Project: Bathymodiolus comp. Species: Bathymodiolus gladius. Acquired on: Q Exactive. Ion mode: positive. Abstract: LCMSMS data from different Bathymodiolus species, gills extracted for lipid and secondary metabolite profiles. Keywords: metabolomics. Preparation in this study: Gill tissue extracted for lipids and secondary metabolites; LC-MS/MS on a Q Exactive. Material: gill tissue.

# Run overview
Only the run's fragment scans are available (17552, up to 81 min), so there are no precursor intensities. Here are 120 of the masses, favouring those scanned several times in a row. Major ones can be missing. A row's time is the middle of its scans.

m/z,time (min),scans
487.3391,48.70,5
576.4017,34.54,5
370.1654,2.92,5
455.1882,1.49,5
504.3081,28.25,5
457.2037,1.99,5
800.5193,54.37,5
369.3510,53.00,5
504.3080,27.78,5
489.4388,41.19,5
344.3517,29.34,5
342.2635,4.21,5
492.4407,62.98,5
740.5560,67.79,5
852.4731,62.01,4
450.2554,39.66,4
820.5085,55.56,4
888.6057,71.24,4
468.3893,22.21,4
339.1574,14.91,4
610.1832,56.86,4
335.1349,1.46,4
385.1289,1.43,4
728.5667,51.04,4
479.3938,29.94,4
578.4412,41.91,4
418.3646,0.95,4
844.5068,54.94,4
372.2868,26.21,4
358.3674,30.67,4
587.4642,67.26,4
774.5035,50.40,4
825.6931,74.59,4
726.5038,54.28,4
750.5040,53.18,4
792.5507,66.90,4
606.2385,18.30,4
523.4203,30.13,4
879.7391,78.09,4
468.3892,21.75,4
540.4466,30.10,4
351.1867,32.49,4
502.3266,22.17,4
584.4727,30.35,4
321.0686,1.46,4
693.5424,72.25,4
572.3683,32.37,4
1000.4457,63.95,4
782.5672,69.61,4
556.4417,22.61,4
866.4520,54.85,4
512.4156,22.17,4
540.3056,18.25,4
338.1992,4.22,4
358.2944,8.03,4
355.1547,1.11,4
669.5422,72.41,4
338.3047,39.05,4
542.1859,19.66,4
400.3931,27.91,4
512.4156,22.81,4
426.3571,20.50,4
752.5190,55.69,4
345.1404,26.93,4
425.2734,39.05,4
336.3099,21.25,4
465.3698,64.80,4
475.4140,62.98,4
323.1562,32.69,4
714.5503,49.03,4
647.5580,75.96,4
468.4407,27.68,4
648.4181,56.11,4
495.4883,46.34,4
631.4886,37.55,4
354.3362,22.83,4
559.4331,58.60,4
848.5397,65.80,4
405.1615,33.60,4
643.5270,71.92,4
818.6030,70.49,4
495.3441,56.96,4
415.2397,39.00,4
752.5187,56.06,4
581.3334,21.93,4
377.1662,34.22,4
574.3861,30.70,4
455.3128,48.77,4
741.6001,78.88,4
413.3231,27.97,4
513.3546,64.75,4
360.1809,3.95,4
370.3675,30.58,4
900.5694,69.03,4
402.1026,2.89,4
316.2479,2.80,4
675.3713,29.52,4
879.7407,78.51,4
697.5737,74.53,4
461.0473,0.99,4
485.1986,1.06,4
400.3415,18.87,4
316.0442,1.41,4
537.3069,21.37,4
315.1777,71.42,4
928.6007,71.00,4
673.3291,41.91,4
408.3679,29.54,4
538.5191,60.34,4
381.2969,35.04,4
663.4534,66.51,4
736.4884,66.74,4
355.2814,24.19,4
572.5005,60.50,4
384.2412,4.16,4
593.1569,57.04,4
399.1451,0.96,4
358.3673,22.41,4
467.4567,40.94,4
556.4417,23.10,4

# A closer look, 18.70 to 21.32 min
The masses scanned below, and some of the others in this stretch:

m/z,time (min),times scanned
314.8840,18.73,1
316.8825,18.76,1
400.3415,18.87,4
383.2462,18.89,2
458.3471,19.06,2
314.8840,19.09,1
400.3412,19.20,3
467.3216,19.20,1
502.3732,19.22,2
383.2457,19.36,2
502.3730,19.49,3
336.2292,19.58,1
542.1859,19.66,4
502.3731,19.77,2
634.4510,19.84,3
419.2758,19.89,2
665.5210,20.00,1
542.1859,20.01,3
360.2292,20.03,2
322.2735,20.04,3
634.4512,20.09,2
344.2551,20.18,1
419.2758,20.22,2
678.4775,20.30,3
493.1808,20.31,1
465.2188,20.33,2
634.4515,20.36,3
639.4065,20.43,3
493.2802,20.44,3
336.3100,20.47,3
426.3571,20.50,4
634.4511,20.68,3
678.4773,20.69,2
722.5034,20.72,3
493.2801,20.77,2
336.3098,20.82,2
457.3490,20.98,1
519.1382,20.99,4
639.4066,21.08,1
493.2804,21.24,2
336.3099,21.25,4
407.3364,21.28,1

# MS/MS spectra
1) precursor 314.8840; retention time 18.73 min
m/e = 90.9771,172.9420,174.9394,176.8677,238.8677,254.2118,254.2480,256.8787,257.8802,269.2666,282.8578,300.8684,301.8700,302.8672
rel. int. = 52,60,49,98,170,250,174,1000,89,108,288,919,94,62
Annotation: Likely inorganic or metal-containing ion. Confidence 0.80.

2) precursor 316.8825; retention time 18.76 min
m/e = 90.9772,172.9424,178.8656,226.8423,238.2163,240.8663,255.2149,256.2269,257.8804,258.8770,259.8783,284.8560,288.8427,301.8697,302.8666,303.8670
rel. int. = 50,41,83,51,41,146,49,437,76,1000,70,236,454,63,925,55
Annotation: Likely inorganic or metal-containing ion. Confidence 0.80.

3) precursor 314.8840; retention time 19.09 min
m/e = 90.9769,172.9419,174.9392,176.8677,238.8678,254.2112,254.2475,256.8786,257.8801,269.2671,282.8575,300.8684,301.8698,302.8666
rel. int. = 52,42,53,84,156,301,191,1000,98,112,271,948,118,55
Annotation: Likely inorganic or metal-containing ion. Confidence 0.80.

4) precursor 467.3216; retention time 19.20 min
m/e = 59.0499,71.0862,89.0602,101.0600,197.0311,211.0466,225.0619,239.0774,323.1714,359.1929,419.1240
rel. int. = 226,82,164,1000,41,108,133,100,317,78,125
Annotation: Likely formula C23H46O9 ([M+H]+, ion C23H47O9+). Confidence 0.90.
Peaks:
  59.0499 C3H7O+
  71.0862 C5H11+
  89.0602 C4H9O2+
  101.0600 C5H9O2+
  225.0619 C7H13O8+
  239.0774 C8H15O8+
  323.1714 C14H27O8+
Ranked candidates for C23H46O9 [M+H]+:
  CC(=O)OC(C)COC(C)COC(C)COC(C)COC(C)COC(C)COC(C)CO (in silico) (10%)
  CC(=O)OCC(C)OCC(C)OCC(C)OCC(C)OCC(C)OCC(C)OCC(C)O (in silico) (4%)
  not listed (86%)

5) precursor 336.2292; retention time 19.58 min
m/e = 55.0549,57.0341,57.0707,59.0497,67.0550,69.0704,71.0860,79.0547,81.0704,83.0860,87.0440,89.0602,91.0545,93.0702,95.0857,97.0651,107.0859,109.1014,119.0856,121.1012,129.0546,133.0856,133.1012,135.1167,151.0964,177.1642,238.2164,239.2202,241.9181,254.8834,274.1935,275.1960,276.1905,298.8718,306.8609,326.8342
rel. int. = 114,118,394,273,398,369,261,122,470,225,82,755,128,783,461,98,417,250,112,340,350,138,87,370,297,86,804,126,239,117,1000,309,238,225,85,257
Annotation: Small ions: 135.1167 C10H15+, 133.1012 C10H13+, 129.0546 C6H9O3+, 121.1012 C9H13+, 119.0856 C9H11+, 109.1014 C8H13+, 107.0859 C8H11+, 97.0651 C6H9O+, 95.0857 C7H11+, 93.0702 C7H9+, 91.0545 C7H7+, 89.0602 C4H9O2+, 87.0440 C4H7O2+, 83.0860 C6H11+, 81.0704 C6H9+, 79.0547 C6H7+, 71.0860 C5H11+, 69.0704 C5H9+, 59.0497 C3H7O+, 57.0341 C3H5O+, 55.0549 C4H7+. Often a marker: 89.0602 (polyethylene glycol unit); isomers are possible. Formula: undetermined. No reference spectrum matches.

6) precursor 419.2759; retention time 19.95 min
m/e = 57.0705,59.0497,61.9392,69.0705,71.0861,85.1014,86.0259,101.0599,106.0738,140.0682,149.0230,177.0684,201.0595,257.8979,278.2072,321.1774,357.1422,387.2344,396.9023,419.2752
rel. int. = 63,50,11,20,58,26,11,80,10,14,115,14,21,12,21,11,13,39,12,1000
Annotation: Small ions: 101.0599 C5H9O2+, 85.1014 C6H13+, 71.0861 C5H11+, 69.0705 C5H9+, 59.0497 C3H7O+, 57.0705 C4H9+. Formula: undetermined. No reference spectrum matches.

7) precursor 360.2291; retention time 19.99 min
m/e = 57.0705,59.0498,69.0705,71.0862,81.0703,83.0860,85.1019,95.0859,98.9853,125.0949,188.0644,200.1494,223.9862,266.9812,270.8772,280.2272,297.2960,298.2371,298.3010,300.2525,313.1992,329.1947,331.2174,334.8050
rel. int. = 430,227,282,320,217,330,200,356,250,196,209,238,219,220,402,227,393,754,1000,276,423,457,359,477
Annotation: Small ions: 95.0859 C7H11+, 85.1019 C6H13+, 83.0860 C6H11+, 81.0703 C6H9+, 71.0862 C5H11+, 69.0705 C5H9+, 59.0498 C3H7O+, 57.0705 C4H9+. Formula: undetermined. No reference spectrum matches.

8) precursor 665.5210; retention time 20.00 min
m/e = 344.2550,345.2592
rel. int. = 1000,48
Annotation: Tentative composition C40H70N2NaO4+. This ion alone may not settle the call.

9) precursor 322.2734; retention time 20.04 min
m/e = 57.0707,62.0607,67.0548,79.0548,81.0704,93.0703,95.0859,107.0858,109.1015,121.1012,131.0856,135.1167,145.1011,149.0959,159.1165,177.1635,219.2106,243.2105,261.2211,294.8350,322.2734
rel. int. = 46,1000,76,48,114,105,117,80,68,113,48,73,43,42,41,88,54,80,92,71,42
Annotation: Tentatively the lipid NAE 18:3 (C20H35NO2, [M+H]+). Confidence 0.96.
Peaks:
  57.0707 C4H9+
  62.0607 C2H8NO+
  67.0548 C5H7+
  79.0548 C6H7+
  81.0704 C6H9+
  93.0703 C7H9+
  95.0859 C7H11+
  107.0858 C8H11+
  109.1015 C8H13+
  121.1012 C9H13+
  131.0856 C10H11+
  135.1167 C10H15+
  145.1011 C11H13+
  149.0959 C10H13O+
  159.1165 C12H15+
  177.1635 C13H21+
  219.2106 C16H27+
  243.2105 C18H27+
  261.2211 C18H29O+ loss of C2H7NO
  322.2734 C20H36NO2+ precursor

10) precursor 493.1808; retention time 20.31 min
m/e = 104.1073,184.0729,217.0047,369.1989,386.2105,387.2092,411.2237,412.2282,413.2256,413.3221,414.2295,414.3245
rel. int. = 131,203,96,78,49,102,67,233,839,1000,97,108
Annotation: Mass differences fit SO3 to 413.2256. Small ions: 104.1073 C5H14NO+. Formula: undetermined. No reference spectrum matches.

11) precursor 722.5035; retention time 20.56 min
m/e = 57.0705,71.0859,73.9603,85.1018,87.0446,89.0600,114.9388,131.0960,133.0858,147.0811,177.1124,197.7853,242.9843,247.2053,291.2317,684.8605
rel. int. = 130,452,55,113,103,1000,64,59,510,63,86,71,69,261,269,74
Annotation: [M+NH4]+ of C37H68O12; a weak lead is CCCCCCCCCc1ccc(OCCOCCOCCOCCOCCOCCOCCOCCOCCOCCOCCO)cc1 or something close to it. Confidence 0.52.
Peaks:
  57.0705 C4H9+
  71.0859 C5H11+
  85.1018 C6H13+
  87.0446 C4H7O2+
  89.0600 C4H9O2+
  133.0858 C6H13O3+
  147.0811 C10H11O+
  177.1124 C8H17O4+
  247.2053 C17H27O+
  291.2317 C19H31O2+
Ranked candidates for C37H68O12 [M+NH4]+:
  CCCCCCCCCc1ccc(OCCOCCOCCOCCOCCOCCOCCOCCOCCOCCOCCO)cc1 (37%)
  CCCCCCC(C)(C)c1ccc(OCCOCCOCCOCCOCCOCCOCCOCCOCCOCCOCCO)cc1 (11%)
  CCC(C)CCC(CC)c1ccc(OCCOCCOCCOCCOCCOCCOCCOCCOCCOCCOCCO)cc1 (6%)
  not listed (46%)

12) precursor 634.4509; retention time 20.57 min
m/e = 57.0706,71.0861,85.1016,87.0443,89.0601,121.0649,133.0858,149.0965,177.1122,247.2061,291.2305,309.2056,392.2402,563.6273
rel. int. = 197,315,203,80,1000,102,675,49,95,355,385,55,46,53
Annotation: Tentatively Nonoxynol-9, CCCCCCCCCc1ccc(OCCOCCOCCOCCOCCOCCOCCOCCOCCO)cc1 (C33H60O10, [M+NH4]+). Confidence 0.53.
Peaks:
  57.0706 C4H9+
  71.0861 C5H11+
  85.1016 C6H13+
  87.0443 C4H7O2+
  89.0601 C4H9O2+
  121.0649 C8H9O+
  133.0858 C6H13O3+
  149.0965 C10H13O+
  177.1122 C8H17O4+
  247.2061 C17H27O+
Ranked candidates for C33H60O10 [M+NH4]+:
  Nonoxynol-9, CCCCCCCCCc1ccc(OCCOCCOCCOCCOCCOCCOCCOCCOCCO)cc1 (53%)
  CCCCCCC(C)(C)c1ccc(OCCOCCOCCOCCOCCOCCOCCOCCOCCO)cc1 (8%)
  CCC(C)CC(C)(CC)c1ccc(OCCOCCOCCOCCOCCOCCOCCOCCOCCO)cc1 (6%)
  CCC(C)CCC(CC)c1ccc(OCCOCCOCCOCCOCCOCCOCCOCCOCCO)cc1 (6%)
  not listed (27%)

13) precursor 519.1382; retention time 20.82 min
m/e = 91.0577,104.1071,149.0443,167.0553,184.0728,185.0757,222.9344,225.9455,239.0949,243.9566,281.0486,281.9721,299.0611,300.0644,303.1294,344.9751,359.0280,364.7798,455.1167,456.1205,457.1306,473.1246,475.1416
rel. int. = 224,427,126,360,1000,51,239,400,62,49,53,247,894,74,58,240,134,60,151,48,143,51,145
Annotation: Likely siloxane background ion. Confidence 0.95.

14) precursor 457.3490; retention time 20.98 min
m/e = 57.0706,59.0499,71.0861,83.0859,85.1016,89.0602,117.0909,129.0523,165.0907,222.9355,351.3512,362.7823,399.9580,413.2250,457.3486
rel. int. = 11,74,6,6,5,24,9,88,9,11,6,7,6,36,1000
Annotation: Small ions: 117.0909 C6H13O2+, 89.0602 C4H9O2+, 85.1016 C6H13+, 83.0859 C6H11+, 71.0861 C5H11+, 59.0499 C3H7O+, 57.0706 C4H9+. Often a marker: 89.0602 (polyethylene glycol unit); isomers are possible. Formula: undetermined. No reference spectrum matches.

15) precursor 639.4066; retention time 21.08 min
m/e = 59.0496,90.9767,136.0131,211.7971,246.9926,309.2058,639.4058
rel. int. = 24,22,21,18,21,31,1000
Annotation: Tentative composition C33H60NaO10+. This ion alone may not settle the call.

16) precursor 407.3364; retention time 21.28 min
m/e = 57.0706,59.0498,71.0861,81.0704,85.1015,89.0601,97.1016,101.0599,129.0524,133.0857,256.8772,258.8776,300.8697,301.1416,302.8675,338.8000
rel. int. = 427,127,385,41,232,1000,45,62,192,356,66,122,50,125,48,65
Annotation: Likely formula C22H46O6 ([M+H]+, ion C22H47O6+). Confidence 0.98.
Peaks:
  57.0706 C4H9+
  59.0498 C3H7O+
  71.0861 C5H11+
  81.0704 C6H9+
  85.1015 C6H13+
  97.1016 C7H13+
  101.0599 C5H9O2+

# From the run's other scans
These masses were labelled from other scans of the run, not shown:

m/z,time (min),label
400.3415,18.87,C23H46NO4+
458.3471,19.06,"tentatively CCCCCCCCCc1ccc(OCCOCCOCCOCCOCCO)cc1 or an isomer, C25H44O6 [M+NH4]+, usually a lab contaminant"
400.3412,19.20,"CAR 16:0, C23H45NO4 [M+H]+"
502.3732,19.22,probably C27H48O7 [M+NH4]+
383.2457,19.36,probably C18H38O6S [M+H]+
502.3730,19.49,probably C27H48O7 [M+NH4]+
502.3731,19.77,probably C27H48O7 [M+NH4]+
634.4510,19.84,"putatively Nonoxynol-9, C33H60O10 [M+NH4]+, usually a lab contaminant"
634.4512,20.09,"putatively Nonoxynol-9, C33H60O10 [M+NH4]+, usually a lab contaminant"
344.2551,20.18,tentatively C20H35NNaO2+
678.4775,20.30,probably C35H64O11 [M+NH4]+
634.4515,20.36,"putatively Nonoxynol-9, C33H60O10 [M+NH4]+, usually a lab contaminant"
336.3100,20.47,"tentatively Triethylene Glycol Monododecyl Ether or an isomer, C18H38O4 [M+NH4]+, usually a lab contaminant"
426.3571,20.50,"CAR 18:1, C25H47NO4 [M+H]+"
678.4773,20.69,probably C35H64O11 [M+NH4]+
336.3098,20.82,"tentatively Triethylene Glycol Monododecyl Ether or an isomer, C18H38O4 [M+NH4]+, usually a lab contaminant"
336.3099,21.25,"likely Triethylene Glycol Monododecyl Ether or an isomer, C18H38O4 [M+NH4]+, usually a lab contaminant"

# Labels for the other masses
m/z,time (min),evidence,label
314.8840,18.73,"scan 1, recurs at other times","probably an inorganic or metal-containing ion (perhaps background, or a peak's tail)"
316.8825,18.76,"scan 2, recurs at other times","probably an inorganic or metal-containing ion (perhaps background, or a peak's tail)"
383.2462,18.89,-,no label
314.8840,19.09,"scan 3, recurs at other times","probably an inorganic or metal-containing ion (perhaps background, or a peak's tail)"
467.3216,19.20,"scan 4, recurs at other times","probably C23H46O9 [M+H]+ (perhaps background, or a peak's tail)"
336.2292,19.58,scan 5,no label
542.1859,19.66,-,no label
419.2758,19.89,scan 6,no label
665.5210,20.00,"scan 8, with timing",probably [2M+Na]+ of the molecule that gives 322.2735 (tentatively NAE 18:3)
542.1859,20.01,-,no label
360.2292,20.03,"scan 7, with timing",probably [M+K]+ of the molecule that gives 322.2735 (tentatively NAE 18:3)
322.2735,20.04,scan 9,"tentatively NAE 18:3, C20H35NO2 [M+H]+"
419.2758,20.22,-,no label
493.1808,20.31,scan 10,no label
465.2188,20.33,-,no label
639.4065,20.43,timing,"probably [M+Na]+ of the molecule that gives 634.4515 (putatively Nonoxynol-9), usually a lab contaminant"
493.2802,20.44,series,"likely an ethoxylated polymer, in a series with steps of C2H4O"
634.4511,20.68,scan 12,"tentatively Nonoxynol-9, C33H60O10 [M+NH4]+, usually a lab contaminant"
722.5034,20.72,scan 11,"tentatively CCCCCCCCCc1ccc(OCCOCCOCCOCCOCCOCCOCCOCCOCCOCCOCCO)cc1 or an isomer, C37H68O12 [M+NH4]+, usually a lab contaminant"
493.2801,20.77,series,"likely an ethoxylated polymer, in a series with steps of C2H4O"
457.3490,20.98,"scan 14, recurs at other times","no label (perhaps background, or a peak's tail)"
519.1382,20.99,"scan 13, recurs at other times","probably a siloxane background ion (perhaps background, or a peak's tail)"
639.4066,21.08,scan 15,tentatively C33H60NaO10+
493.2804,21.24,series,"likely an ethoxylated polymer, in a series with steps of C2H4O"
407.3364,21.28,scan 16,probably C22H46O6 [M+H]+

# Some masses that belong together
- At 20.04 min, 3 masses probably come from one molecule, tentatively NAE 18:3 (C20H35NO2): 322.2735 [M+H]+, 360.2292 [M+K]+ and 665.5210 [2M+Na]+.
- At 20.36 min, 2 masses probably come from one molecule, putatively Nonoxynol-9 (C33H60O10), usually a lab contaminant: 634.4515 [M+NH4]+ and 639.4065 [M+Na]+.